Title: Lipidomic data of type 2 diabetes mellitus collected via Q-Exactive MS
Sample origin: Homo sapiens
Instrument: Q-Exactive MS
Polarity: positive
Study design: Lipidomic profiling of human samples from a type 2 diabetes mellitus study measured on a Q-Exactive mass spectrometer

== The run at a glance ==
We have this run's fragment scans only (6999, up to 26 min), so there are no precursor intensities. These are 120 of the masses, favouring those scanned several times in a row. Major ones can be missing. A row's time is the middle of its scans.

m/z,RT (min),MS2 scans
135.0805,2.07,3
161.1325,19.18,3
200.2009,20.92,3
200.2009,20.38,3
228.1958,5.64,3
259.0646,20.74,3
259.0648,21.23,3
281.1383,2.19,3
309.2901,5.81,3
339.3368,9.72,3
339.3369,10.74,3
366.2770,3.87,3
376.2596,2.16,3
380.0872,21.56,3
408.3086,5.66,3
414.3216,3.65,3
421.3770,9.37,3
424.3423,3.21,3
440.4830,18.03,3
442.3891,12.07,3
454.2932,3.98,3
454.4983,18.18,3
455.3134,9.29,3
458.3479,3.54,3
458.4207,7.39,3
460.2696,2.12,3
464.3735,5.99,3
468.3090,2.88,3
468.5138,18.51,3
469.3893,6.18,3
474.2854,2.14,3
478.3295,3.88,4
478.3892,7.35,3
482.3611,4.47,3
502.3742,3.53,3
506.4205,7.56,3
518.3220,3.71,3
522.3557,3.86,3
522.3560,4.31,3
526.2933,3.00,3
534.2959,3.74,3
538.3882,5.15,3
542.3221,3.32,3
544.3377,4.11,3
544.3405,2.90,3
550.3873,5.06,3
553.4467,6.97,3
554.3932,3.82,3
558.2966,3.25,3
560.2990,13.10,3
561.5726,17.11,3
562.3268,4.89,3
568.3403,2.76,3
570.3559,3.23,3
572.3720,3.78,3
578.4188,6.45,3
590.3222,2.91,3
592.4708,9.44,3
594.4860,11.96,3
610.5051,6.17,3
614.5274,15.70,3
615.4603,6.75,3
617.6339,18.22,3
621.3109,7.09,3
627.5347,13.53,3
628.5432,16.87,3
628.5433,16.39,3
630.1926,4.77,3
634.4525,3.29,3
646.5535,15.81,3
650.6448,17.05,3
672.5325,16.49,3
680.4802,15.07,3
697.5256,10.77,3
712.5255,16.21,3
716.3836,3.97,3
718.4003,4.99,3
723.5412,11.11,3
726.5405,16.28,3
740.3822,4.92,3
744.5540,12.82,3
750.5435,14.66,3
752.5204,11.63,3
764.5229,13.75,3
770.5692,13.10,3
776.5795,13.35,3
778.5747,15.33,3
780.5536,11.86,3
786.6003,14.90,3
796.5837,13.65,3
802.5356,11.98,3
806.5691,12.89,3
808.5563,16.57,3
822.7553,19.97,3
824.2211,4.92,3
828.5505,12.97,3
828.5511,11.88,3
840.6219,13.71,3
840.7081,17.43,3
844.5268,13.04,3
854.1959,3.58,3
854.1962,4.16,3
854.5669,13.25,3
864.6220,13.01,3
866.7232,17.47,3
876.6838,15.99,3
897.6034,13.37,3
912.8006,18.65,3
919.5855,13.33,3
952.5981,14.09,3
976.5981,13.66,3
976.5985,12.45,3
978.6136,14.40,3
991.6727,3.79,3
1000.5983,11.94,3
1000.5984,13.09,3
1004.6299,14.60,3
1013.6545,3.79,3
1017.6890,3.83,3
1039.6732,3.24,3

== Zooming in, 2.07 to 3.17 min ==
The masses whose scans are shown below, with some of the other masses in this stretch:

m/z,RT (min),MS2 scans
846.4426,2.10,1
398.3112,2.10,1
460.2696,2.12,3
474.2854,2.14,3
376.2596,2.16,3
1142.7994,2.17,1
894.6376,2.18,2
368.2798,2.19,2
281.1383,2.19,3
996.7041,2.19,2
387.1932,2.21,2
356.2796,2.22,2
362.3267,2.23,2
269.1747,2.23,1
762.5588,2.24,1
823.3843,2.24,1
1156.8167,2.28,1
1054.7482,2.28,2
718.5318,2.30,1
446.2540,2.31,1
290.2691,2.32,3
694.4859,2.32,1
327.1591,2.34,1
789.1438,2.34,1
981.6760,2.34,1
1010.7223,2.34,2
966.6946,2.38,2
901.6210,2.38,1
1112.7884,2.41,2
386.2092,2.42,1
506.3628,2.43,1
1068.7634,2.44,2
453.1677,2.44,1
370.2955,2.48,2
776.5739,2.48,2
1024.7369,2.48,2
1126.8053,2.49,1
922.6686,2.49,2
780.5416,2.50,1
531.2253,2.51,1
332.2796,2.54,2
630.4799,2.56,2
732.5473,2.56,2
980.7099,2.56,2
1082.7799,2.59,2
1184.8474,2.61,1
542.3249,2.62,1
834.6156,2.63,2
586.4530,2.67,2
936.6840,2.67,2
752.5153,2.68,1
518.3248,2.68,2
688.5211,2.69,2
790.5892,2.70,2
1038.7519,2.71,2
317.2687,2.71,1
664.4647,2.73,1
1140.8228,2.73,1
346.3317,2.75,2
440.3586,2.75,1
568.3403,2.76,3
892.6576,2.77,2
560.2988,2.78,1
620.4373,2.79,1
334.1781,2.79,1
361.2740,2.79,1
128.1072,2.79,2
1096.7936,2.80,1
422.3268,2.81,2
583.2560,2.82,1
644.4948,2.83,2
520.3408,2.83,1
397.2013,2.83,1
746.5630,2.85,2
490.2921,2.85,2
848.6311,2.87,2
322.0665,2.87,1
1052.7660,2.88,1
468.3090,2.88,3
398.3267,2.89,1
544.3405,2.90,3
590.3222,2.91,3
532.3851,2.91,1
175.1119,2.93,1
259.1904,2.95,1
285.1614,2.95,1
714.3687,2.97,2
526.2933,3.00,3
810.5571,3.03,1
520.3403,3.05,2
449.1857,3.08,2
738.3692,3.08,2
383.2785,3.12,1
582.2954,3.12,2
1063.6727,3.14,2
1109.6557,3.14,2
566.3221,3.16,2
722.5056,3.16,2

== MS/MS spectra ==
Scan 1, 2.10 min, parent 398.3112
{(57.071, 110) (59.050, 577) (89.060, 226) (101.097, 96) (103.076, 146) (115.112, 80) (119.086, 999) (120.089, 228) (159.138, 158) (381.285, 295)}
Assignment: C19H44NO7+; most likely C19H40O7 as [M+NH4]+. No structure assigned.
Structure candidates for C19H40O7 [M+NH4]+, most likely first:
  CCCCOCCOCCOCCOCCOCCOCCOCCC (0.11)
  CCCCCCOCCOCCOCCOCCOCCOCCOC (0.09)
  other (0.80)
Annotated peaks:
  57.071 C4H9+
  59.050 C3H7O+
  89.060 C4H9O2+
  101.097 C6H13O+
  103.076 C5H11O2+
  115.112 C7H15O+
  119.086 C9H11+
  159.138 C9H19O2+

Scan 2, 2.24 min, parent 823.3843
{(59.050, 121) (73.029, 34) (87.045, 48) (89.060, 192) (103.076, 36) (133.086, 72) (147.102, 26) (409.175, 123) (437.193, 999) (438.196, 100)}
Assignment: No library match. No confident formula. Small ions: 133.086 C6H13O3+, 89.060 C4H9O2+.

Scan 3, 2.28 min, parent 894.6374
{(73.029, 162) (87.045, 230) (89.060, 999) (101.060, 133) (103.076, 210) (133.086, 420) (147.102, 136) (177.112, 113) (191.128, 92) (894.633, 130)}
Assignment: Tentative composition C43H92NO17+.
Annotated peaks:
  73.029 C3H5O2+
  87.045 C4H7O2+
  89.060 C4H9O2+
  101.060 C5H9O2+
  103.076 C5H11O2+
  133.086 C6H13O3+
  147.102 C7H15O3+
  177.112 C8H17O4+
  191.128 C9H19O4+
  894.633 C43H92NO17+ (precursor)

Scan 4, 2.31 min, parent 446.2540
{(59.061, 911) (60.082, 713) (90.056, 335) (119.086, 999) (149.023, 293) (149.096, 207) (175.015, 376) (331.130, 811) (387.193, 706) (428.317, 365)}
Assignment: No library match. No confident formula. Small ions: 149.096 C10H13O+, 149.023 C8H5O3+, 119.086 C9H11+, 90.056 C3H8NO2+.

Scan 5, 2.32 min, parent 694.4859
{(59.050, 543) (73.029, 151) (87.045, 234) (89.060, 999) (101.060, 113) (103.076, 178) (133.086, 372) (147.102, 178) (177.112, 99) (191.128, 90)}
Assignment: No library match. No confident formula. Small ions: 147.102 C7H15O3+, 133.086 C6H13O3+, 103.076 C5H11O2+, 101.060 C5H9O2+, 89.060 C4H9O2+, 87.045 C4H7O2+, 73.029 C3H5O2+.

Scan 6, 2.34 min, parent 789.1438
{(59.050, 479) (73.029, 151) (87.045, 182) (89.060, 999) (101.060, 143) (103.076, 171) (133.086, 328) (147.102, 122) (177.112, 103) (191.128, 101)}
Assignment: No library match. No confident formula. Small ions: 133.086 C6H13O3+, 103.076 C5H11O2+, 101.060 C5H9O2+, 89.060 C4H9O2+, 87.045 C4H7O2+, 73.029 C3H5O2+.

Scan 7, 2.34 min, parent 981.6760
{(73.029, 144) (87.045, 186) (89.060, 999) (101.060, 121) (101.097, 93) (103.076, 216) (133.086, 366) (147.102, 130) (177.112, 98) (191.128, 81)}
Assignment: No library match. No confident formula. Small ions: 147.102 C7H15O3+, 133.086 C6H13O3+, 103.076 C5H11O2+, 101.097 C6H13O+, 101.060 C5H9O2+, 89.060 C4H9O2+, 87.045 C4H7O2+, 73.029 C3H5O2+.

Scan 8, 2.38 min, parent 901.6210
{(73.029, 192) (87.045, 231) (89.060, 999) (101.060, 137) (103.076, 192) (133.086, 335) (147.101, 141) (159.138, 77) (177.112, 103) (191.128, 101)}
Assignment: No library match. No confident formula. Small ions: 159.138 C9H19O2+, 103.076 C5H11O2+, 101.060 C5H9O2+, 89.060 C4H9O2+, 87.045 C4H7O2+, 73.029 C3H5O2+.

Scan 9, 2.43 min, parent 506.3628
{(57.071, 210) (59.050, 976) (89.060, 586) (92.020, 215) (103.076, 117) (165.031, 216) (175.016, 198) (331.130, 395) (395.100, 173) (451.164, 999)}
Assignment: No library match. No confident formula. Small ions: 103.076 C5H11O2+, 89.060 C4H9O2+.

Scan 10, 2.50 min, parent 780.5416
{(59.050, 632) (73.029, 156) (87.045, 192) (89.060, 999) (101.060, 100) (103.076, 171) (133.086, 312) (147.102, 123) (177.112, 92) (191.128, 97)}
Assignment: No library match. No confident formula. Small ions: 147.102 C7H15O3+, 133.086 C6H13O3+, 103.076 C5H11O2+, 101.060 C5H9O2+, 89.060 C4H9O2+, 87.045 C4H7O2+, 73.029 C3H5O2+.

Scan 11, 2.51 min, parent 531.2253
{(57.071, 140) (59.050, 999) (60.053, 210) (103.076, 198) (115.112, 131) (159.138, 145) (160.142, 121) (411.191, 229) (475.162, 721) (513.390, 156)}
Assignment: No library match. No confident formula. Small ions: 115.112 C7H15O+, 103.076 C5H11O2+.

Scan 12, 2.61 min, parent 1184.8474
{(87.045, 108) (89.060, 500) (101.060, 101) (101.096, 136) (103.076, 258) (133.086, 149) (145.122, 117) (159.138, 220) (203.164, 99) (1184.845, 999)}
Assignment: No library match. No confident formula. Small ions: 159.138 C9H19O2+, 133.086 C6H13O3+, 103.076 C5H11O2+, 101.096 C6H13O+, 101.060 C5H9O2+, 89.060 C4H9O2+, 87.045 C4H7O2+.

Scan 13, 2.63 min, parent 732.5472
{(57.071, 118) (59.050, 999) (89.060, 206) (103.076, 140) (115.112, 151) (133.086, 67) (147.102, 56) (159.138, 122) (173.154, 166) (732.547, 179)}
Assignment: C36H78NO13+; most likely C36H74O13 as [M+NH4]+. No structure assigned. Class: Organooxygen compounds.
Annotated peaks:
  57.071 C4H9+
  59.050 C3H7O+
  89.060 C4H9O2+
  103.076 C5H11O2+
  115.112 C7H15O+
  133.086 C6H13O3+
  147.102 C7H15O3+
  159.138 C9H19O2+
  173.154 C10H21O2+
  732.547 C36H78NO13+ (precursor)

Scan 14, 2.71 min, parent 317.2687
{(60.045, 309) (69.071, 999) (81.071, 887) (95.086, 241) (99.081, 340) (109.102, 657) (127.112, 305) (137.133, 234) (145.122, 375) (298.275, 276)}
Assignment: The ion is C18H37O4+.
Annotated peaks:
  69.071 C5H9+
  81.071 C6H9+
  95.086 C7H11+
  99.081 C6H11O+
  109.102 C8H13+
  127.112 C8H15O+ (loss of C10H22O3)
  137.133 C10H17+
  145.122 C8H17O2+ (loss of C10H20O2)

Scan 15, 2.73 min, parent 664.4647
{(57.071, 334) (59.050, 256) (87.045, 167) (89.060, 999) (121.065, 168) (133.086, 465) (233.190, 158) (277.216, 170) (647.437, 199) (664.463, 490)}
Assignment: C34H66NO11+; most likely C34H62O11 as [M+NH4]+. No structure assigned.
Structure candidates for C34H62O11 [M+NH4]+, most likely first:
  Oxtoxynol-10, CC(C)(C)CC(C)(C)c1ccc(OCCOCCOCCOCCOCCOCCOCCOCCOCCOCCO)cc1 (0.48)
  CCCCCCCCc1ccc(OCCOCCOCCOCCOCCOCCOCCOCCOCCOCCO)cc1 (0.10)
  other (0.42)
Annotated peaks:
  57.071 C4H9+
  59.050 C3H7O+
  87.045 C4H7O2+
  89.060 C4H9O2+
  121.065 C8H9O+
  133.086 C6H13O3+
  233.190 C16H25O+
  647.437 C34H63O11+ (loss of NH3)
  664.463 C34H66NO11+ (precursor)

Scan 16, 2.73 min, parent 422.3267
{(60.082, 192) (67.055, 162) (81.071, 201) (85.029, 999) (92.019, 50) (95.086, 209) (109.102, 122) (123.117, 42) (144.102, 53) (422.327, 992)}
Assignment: The ion is C25H44NO4+. Class: Fatty Acyls.
Annotated peaks:
  60.082 C3H10N+
  67.055 C5H7+
  81.071 C6H9+
  85.029 C4H5O2+
  95.086 C7H11+
  109.102 C8H13+
  123.117 C9H15+
  144.102 C7H14NO2+
  422.327 C25H44NO4+ (precursor)

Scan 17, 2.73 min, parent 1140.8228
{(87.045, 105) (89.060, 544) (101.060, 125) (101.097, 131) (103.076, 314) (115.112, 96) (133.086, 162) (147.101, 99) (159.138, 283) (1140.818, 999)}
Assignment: Tentative composition C56H118NO21+.
Annotated peaks:
  87.045 C4H7O2+
  89.060 C4H9O2+
  101.060 C5H9O2+
  101.097 C6H13O+
  103.076 C5H11O2+
  115.112 C7H15O+
  133.086 C6H13O3+
  147.101 C7H15O3+
  159.138 C9H19O2+
  1140.818 C56H118NO21+ (precursor)

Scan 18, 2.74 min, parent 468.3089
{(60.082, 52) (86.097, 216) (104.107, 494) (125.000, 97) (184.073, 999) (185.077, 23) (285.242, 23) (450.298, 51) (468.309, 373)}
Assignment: lysophosphatidylcholine; LPC 14:0; C22H46NO7P; [M+H]+.
Annotated peaks:
  60.082 C3H10N+
  86.097 C5H12N+
  104.107 C5H14NO+
  125.000 C2H6O4P+
  184.073 C5H15NO4P+
  450.298 C22H45NO6P+ (loss of H2O)
  468.309 C22H47NO7P+ (precursor)

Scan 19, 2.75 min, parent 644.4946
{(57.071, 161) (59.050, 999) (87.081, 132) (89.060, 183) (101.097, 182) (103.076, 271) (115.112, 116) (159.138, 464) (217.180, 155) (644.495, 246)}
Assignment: C32H70NO11+; most likely C32H66O11 as [M+NH4]+. No structure assigned. Class: Organooxygen compounds.
Annotated peaks:
  57.071 C4H9+
  59.050 C3H7O+
  87.081 C5H11O+
  89.060 C4H9O2+
  101.097 C6H13O+
  103.076 C5H11O2+
  115.112 C7H15O+
  159.138 C9H19O2+
  217.180 C12H25O3+
  644.495 C32H70NO11+ (precursor)

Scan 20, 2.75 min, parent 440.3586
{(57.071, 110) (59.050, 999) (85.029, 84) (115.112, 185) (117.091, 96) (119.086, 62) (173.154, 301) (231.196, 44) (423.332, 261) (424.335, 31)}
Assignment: C22H50NO7+; most likely C22H46O7 as [M+NH4]+. No structure assigned.
Structure candidates for C22H46O7 [M+NH4]+, most likely first:
  CCCCOCC(C)OCC(C)OCC(C)OCC(C)OCC(C)OCC(C)O (0.29)
  CCCCOC(C)COC(C)COC(C)COC(C)COC(C)COC(C)CO (0.18)
  CC(C)COC(C)COC(C)COC(C)COC(C)COC(C)COC(C)CO (0.04)
  other (0.49)
Annotated peaks:
  57.071 C4H9+
  59.050 C3H7O+
  85.029 C4H5O2+
  115.112 C7H15O+
  117.091 C6H13O2+
  119.086 C9H11+
  173.154 C10H21O2+
  231.196 C13H27O3+
  423.332 C22H47O7+ (loss of NH3)

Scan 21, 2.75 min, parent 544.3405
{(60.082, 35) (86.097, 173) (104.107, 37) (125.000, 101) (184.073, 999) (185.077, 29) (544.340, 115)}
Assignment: [M+H]+ of LPC 20:4, C28H50NO7P (rule-based lipid annotation). Double-bond position and branching are not determined.
Annotated peaks:
  86.097 C5H12N+
  125.000 C2H6O4P+
  184.073 C5H15NO4P+
  544.340 C28H51NO7P+ (precursor)

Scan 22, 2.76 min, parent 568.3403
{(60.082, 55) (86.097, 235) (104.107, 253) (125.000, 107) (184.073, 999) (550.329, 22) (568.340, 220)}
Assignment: Lipid: LPC 22:6 (C30H50NO7P, [M+H]+).
Annotated peaks:
  60.082 C3H10N+
  86.097 C5H12N+
  104.107 C5H14NO+
  125.000 C2H6O4P+
  184.073 C5H15NO4P+
  568.340 C30H51NO7P+ (precursor)

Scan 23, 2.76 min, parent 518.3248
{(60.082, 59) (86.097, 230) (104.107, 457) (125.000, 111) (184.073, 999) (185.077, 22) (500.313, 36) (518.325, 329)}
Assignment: Lipid: LPC 18:3 (C26H48NO7P, [M+H]+).
Annotated peaks:
  60.082 C3H10N+
  86.097 C5H12N+
  104.107 C5H14NO+
  125.000 C2H6O4P+
  184.073 C5H15NO4P+
  518.325 C26H49NO7P+ (precursor)

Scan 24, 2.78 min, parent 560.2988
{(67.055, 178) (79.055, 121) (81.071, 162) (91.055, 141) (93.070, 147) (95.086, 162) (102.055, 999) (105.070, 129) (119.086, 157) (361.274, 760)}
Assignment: C27H47NO9P+; most likely C27H46NO9P as [M+H]+. No structure assigned. Class: Glycerophospholipids.
Annotated peaks:
  67.055 C5H7+
  79.055 C6H7+
  81.071 C6H9+
  91.055 C7H7+
  93.070 C7H9+
  95.086 C7H11+
  102.055 C4H8NO2+
  105.070 C8H9+
  119.086 C9H11+

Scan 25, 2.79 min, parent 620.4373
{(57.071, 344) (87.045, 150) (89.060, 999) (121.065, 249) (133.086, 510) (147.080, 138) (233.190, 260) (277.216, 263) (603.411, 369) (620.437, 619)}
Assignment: C32H62NO10+; most likely C32H58O10 as [M+NH4]+. No structure assigned.
Structure candidates for C32H58O10 [M+NH4]+, most likely first:
  Igepal CA, CC(C)(C)CC(C)(C)c1ccc(OCCOCCOCCOCCOCCOCCOCCOCCOCCO)cc1 (0.48)
  CCCCCCCCc1ccc(OCCOCCOCCOCCOCCOCCOCCOCCOCCO)cc1 (0.10)
  other (0.42)
Annotated peaks:
  57.071 C4H9+
  87.045 C4H7O2+
  89.060 C4H9O2+
  121.065 C8H9O+
  133.086 C6H13O3+
  147.080 C10H11O+
  233.190 C16H25O+
  603.411 C32H59O10+ (loss of NH3)
  620.437 C32H62NO10+ (precursor)

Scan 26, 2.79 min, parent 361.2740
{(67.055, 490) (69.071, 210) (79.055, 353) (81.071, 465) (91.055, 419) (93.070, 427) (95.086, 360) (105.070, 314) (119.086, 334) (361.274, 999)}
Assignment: The ion is C23H37O3+. May be an in-source fragment.
Annotated peaks:
  67.055 C5H7+
  69.071 C5H9+
  79.055 C6H7+
  81.071 C6H9+
  91.055 C7H7+
  93.070 C7H9+
  95.086 C7H11+
  105.070 C8H9+
  119.086 C9H11+
  361.274 C23H37O3+ (precursor)

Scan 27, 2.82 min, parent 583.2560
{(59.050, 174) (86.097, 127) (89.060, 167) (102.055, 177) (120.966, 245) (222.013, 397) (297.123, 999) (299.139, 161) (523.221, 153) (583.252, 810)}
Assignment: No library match. No confident formula. Small ions: 102.055 C4H8NO2+, 89.060 C4H9O2+, 86.097 C5H12N+.

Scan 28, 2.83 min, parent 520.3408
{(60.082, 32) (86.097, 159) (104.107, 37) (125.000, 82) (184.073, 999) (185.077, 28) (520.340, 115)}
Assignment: Fragments are those of a lysophosphatidylcholine. Mass fits LPC 18:2, C26H50NO7P, as [M+H]+. Double-bond position and branching are not determined.
Annotated peaks:
  86.097 C5H12N+
  125.000 C2H6O4P+
  184.073 C5H15NO4P+
  520.340 C26H51NO7P+ (precursor)

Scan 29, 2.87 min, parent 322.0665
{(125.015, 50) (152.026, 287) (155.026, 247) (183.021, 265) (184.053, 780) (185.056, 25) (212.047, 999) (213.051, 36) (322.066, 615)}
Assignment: Putatively Clopidogrel (C16H16ClNO2S, [M+H]+): COC(=O)C(c1ccccc1Cl)N1CCc2sccc2C1.
Annotated peaks:
  125.015 C7H6Cl+ chlorobenzyl
  152.026 C8H7ClN+ (loss of C8H10O2S)
  155.026 C8H8ClO+ (loss of C8H9NOS)
  183.021 C9H8ClO2+ (piece *C(C(=O)OC)c1ccccc1Cl)
  184.053 C9H11ClNO+ (loss of C7H6OS)
  212.047 C10H11ClNO2+ (loss of C6H6S)
  322.066 C16H17ClNO2S+ (precursor)

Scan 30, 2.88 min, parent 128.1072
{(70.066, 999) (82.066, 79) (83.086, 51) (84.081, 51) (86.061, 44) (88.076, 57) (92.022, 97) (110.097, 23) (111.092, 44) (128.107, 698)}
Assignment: The ion is C7H14NO+.
Annotated peaks:
  70.066 C4H8N+ (loss of C3H6O)
  82.066 C5H8N+ (loss of C2H6O)
  83.086 C6H11+ (loss of CH3NO)
  84.081 C5H10N+ (loss of C2H4O)
  86.061 C4H8NO+ (loss of C3H6)
  88.076 C4H10NO+ (loss of C3H4)
  128.107 C7H14NO+ (precursor)

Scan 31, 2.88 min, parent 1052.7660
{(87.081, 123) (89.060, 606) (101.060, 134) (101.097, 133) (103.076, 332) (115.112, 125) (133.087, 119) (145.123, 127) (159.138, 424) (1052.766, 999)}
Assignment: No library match. No confident formula. Small ions: 159.138 C9H19O2+, 145.123 C8H17O2+, 133.087 C6H13O3+, 115.112 C7H15O+, 103.076 C5H11O2+, 101.097 C6H13O+, 101.060 C5H9O2+, 89.060 C4H9O2+.

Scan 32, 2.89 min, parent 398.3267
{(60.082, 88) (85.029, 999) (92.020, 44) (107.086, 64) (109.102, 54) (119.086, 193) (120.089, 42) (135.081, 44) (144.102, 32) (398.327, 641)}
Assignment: Lipid: CAR 16:1 (C23H43NO4, [M+H]+). Double-bond position and branching are not determined.
Annotated peaks:
  60.082 C3H10N+
  85.029 C4H5O2+
  107.086 C8H11+
  109.102 C8H13+
  119.086 C9H11+
  135.081 C9H11O+
  398.327 C23H44NO4+ (precursor)

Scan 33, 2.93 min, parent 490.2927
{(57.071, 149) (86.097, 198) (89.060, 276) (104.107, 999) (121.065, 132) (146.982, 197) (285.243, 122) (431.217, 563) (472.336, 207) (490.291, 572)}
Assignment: Appears at about the same time as scan 18, and together they fit one molecule, C22H46NO7P, as [M+H]+ there and [M+Na]+ here. [M+Na]+ of C22H46NO7P. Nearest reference: LPC 14:0; the fit is partial. The spectrum gives chain length, not branching or attachment site.
Annotated peaks:
  57.071 C4H9+
  86.097 C5H12N+
  104.107 C5H14NO+
  146.982 C2H5NaO4P+
  285.243 C17H33O3+
  431.217 C19H37NaO7P+ (loss of C3H9N)
  490.291 C22H46NNaO7P+ (precursor)

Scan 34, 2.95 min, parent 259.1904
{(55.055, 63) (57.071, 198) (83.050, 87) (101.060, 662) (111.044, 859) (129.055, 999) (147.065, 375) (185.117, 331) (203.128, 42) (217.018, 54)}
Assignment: dibutyladipate, C14H26O4, [M+H]+, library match (level 2). SMILES CCCCOC(=O)CCCCC(=O)OCCCC.
Annotated peaks:
  83.050 C5H7O+ (loss of C9H20O3)
  101.060 C5H9O2+ (piece *C(=O)OCCCC)
  111.044 C6H7O2+
  129.055 C6H9O3+ (loss of C8H18O)
  147.065 C6H11O4+ (loss of C8H16)
  185.117 C10H17O3+ (piece *C(=O)CCCCC(=O)OCCCC)
  203.128 C10H19O4+ (piece *OC(=O)CCCCC(=O)OCCCC)

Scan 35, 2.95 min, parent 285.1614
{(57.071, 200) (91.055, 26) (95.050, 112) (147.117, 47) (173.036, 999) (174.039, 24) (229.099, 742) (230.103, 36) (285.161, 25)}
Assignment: C15H26O3P+; most likely C15H25O3P as [M+H]+. No structure assigned. Class: Benzene and substituted derivatives.
Structure candidates for C15H25O3P [M+H]+, most likely first:
  (2,4-ditert-butylphenoxy)-methylphosphinic acid, CC(C)(C)c1ccc(OP(C)(=O)O)c(C(C)(C)C)c1 (0.32)
  (2,4-ditert-butylphenyl) methyl hydrogen phosphite, COP(O)Oc1ccc(C(C)(C)C)cc1C(C)(C)C (0.18)
  other (0.50)
Annotated peaks:
  57.071 C4H9+
  147.117 C11H15+ (loss of C4H11O3P)
  173.036 C7H10O3P+ (loss of C8H16)
  229.099 C11H18O3P+ (loss of C4H8)
  285.161 C15H26O3P+ (precursor)

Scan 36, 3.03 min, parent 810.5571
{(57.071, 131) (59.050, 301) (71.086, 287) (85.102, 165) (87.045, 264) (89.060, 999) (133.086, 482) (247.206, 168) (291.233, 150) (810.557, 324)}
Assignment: C41H80NO14+; most likely C41H76O14 as [M+NH4]+. No structure assigned. Class: Phenol ethers.
Structure candidates for C41H76O14 [M+NH4]+, most likely first:
  CCCCCCCCCc1ccc(OCCOCCOCCOCCOCCOCCOCCOCCOCCOCCOCCOCCOCCO)cc1 (0.46)
  CCCCCCC(C)(C)c1ccc(OCCOCCOCCOCCOCCOCCOCCOCCOCCOCCOCCOCCOCCO)cc1 (0.07)
  CCC(C)CCC(CC)c1ccc(OCCOCCOCCOCCOCCOCCOCCOCCOCCOCCOCCOCCOCCO)cc1 (0.05)
  CCCCCC(C)(CC)c1ccc(OCCOCCOCCOCCOCCOCCOCCOCCOCCOCCOCCOCCOCCO)cc1 (0.04)
  other (0.38)
Annotated peaks:
  57.071 C4H9+
  59.050 C3H7O+
  71.086 C5H11+
  85.102 C6H13+
  87.045 C4H7O2+
  89.060 C4H9O2+
  133.086 C6H13O3+
  247.206 C17H27O+
  291.233 C19H31O2+
  810.557 C41H80NO14+ (precursor)

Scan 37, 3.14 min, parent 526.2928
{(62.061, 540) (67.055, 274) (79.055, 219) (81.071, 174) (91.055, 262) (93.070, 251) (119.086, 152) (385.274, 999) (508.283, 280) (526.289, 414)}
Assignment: Level 3: LPE 22:6 | C27H44NO7P | [M+H]+. Double-bond position and branching are not determined.
Annotated peaks:
  62.061 C2H8NO+
  67.055 C5H7+
  79.055 C6H7+
  81.071 C6H9+
  91.055 C7H7+
  93.070 C7H9+
  119.086 C9H11+
  508.283 C27H43NO6P+ (loss of H2O)
  526.289 C27H45NO7P+ (precursor)

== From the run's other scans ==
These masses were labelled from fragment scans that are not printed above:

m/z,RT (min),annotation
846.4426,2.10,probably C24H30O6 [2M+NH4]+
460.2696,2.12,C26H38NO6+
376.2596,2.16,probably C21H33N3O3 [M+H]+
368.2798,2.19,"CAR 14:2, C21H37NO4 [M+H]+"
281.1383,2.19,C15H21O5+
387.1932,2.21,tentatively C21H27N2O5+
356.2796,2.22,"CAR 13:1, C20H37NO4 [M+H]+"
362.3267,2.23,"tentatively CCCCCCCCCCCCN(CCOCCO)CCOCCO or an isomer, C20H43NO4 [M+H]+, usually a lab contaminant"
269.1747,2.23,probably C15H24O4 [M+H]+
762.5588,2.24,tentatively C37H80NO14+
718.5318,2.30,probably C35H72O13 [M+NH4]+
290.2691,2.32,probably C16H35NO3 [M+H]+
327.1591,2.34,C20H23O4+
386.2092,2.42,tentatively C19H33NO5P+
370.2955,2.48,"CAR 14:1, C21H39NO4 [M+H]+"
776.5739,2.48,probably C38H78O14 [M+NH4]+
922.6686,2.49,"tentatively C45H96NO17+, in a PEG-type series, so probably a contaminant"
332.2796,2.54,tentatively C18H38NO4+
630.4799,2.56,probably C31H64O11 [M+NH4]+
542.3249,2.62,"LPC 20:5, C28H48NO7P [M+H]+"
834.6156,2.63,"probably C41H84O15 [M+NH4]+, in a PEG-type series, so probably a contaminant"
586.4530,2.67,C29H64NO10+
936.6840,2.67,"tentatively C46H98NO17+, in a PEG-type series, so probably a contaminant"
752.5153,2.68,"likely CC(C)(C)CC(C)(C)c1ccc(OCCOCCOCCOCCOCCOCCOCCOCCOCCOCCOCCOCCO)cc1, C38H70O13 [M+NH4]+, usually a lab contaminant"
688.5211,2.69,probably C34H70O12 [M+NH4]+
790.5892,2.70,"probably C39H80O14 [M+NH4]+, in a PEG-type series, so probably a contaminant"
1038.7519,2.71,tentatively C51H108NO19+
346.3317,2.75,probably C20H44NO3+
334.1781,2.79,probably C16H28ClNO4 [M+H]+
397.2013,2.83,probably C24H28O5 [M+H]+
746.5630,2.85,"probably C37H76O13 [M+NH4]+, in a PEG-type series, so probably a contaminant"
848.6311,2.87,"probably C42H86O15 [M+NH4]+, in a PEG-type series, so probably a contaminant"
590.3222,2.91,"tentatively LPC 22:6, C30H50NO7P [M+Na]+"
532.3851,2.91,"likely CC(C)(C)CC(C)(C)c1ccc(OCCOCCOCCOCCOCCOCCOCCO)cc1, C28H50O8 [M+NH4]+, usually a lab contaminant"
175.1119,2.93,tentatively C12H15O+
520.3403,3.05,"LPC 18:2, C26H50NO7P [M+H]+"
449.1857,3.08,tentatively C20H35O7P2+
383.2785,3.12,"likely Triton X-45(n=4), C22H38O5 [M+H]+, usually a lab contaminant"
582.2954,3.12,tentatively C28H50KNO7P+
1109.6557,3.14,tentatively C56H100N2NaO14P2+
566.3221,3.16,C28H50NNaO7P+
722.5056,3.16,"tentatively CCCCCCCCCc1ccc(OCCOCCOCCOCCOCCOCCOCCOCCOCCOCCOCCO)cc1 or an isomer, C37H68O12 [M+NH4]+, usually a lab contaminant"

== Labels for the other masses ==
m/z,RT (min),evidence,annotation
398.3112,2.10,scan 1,probably C19H40O7 [M+NH4]+
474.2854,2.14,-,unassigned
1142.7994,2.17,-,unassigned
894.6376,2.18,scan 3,tentatively C43H92NO17+
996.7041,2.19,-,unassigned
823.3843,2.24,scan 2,unassigned
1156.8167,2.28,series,"likely a PEG-type polymer or detergent, one of a series with steps of C2H4O"
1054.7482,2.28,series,"likely a PEG-type polymer or detergent, one of a series with steps of C2H4O"
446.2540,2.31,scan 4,unassigned
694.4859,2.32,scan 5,unassigned
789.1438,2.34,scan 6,unassigned
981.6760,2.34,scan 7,unassigned
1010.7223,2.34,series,"likely a PEG-type polymer or detergent, one of a series with steps of C2H4O"
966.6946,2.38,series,"likely a PEG-type polymer or detergent, one of a series with steps of C2H4O"
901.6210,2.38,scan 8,unassigned
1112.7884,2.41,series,"likely a PEG-type polymer or detergent, one of a series with steps of C2H4O"
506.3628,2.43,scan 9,unassigned
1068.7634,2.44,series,"likely a PEG-type polymer or detergent, one of a series with steps of C2H4O"
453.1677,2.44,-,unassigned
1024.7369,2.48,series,"likely a PEG-type polymer or detergent, one of a series with steps of C2H4O"
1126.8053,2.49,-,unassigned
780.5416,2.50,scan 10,unassigned
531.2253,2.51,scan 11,unassigned
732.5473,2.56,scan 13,probably C36H74O13 [M+NH4]+
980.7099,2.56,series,"likely a PEG-type polymer or detergent, one of a series with steps of C2H4O"
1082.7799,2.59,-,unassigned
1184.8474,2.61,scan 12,unassigned
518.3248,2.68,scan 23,"LPC 18:3, C26H48NO7P [M+H]+"
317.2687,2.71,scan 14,C18H37O4+
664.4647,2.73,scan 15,probably C34H62O11 [M+NH4]+
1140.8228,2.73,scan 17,tentatively C56H118NO21+
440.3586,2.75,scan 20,probably C22H46O7 [M+NH4]+
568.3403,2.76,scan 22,"LPC 22:6, C30H50NO7P [M+H]+"
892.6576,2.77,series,"likely a PEG-type polymer or detergent, one of a series with steps of C2H4O"
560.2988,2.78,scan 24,probably C27H46NO9P [M+H]+
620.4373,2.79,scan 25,probably C32H58O10 [M+NH4]+
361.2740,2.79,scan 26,C23H37O3+
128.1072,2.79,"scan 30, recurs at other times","C7H14NO+ (perhaps background, or a peak's tail)"
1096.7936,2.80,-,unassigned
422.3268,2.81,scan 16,C25H44NO4+
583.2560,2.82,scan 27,unassigned
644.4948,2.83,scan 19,probably C32H66O11 [M+NH4]+
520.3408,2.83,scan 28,"LPC 18:2, C26H50NO7P [M+H]+"
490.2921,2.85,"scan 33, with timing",probably [M+Na]+ of the molecule that gives 468.3090 (LPC 14:0)
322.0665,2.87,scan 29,"putatively Clopidogrel, C16H16ClNO2S [M+H]+"
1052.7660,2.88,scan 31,unassigned
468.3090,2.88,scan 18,"LPC 14:0, C22H46NO7P [M+H]+"
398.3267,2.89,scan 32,"CAR 16:1, C23H43NO4 [M+H]+"
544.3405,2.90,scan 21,"LPC 20:4, C28H50NO7P [M+H]+"
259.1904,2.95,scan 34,"putatively dibutyladipate, C14H26O4 [M+H]+, usually a lab contaminant"
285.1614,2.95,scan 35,probably C15H25O3P [M+H]+
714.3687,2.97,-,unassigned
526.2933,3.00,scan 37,"LPE 22:6, C27H44NO7P [M+H]+"
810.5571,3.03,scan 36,probably C41H76O14 [M+NH4]+
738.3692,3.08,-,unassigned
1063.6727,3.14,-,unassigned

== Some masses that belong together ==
- At 2.88 min, 2 masses probably come from one molecule, LPC 14:0 (C22H46NO7P): 468.3090 [M+H]+ and 490.2921 [M+Na]+.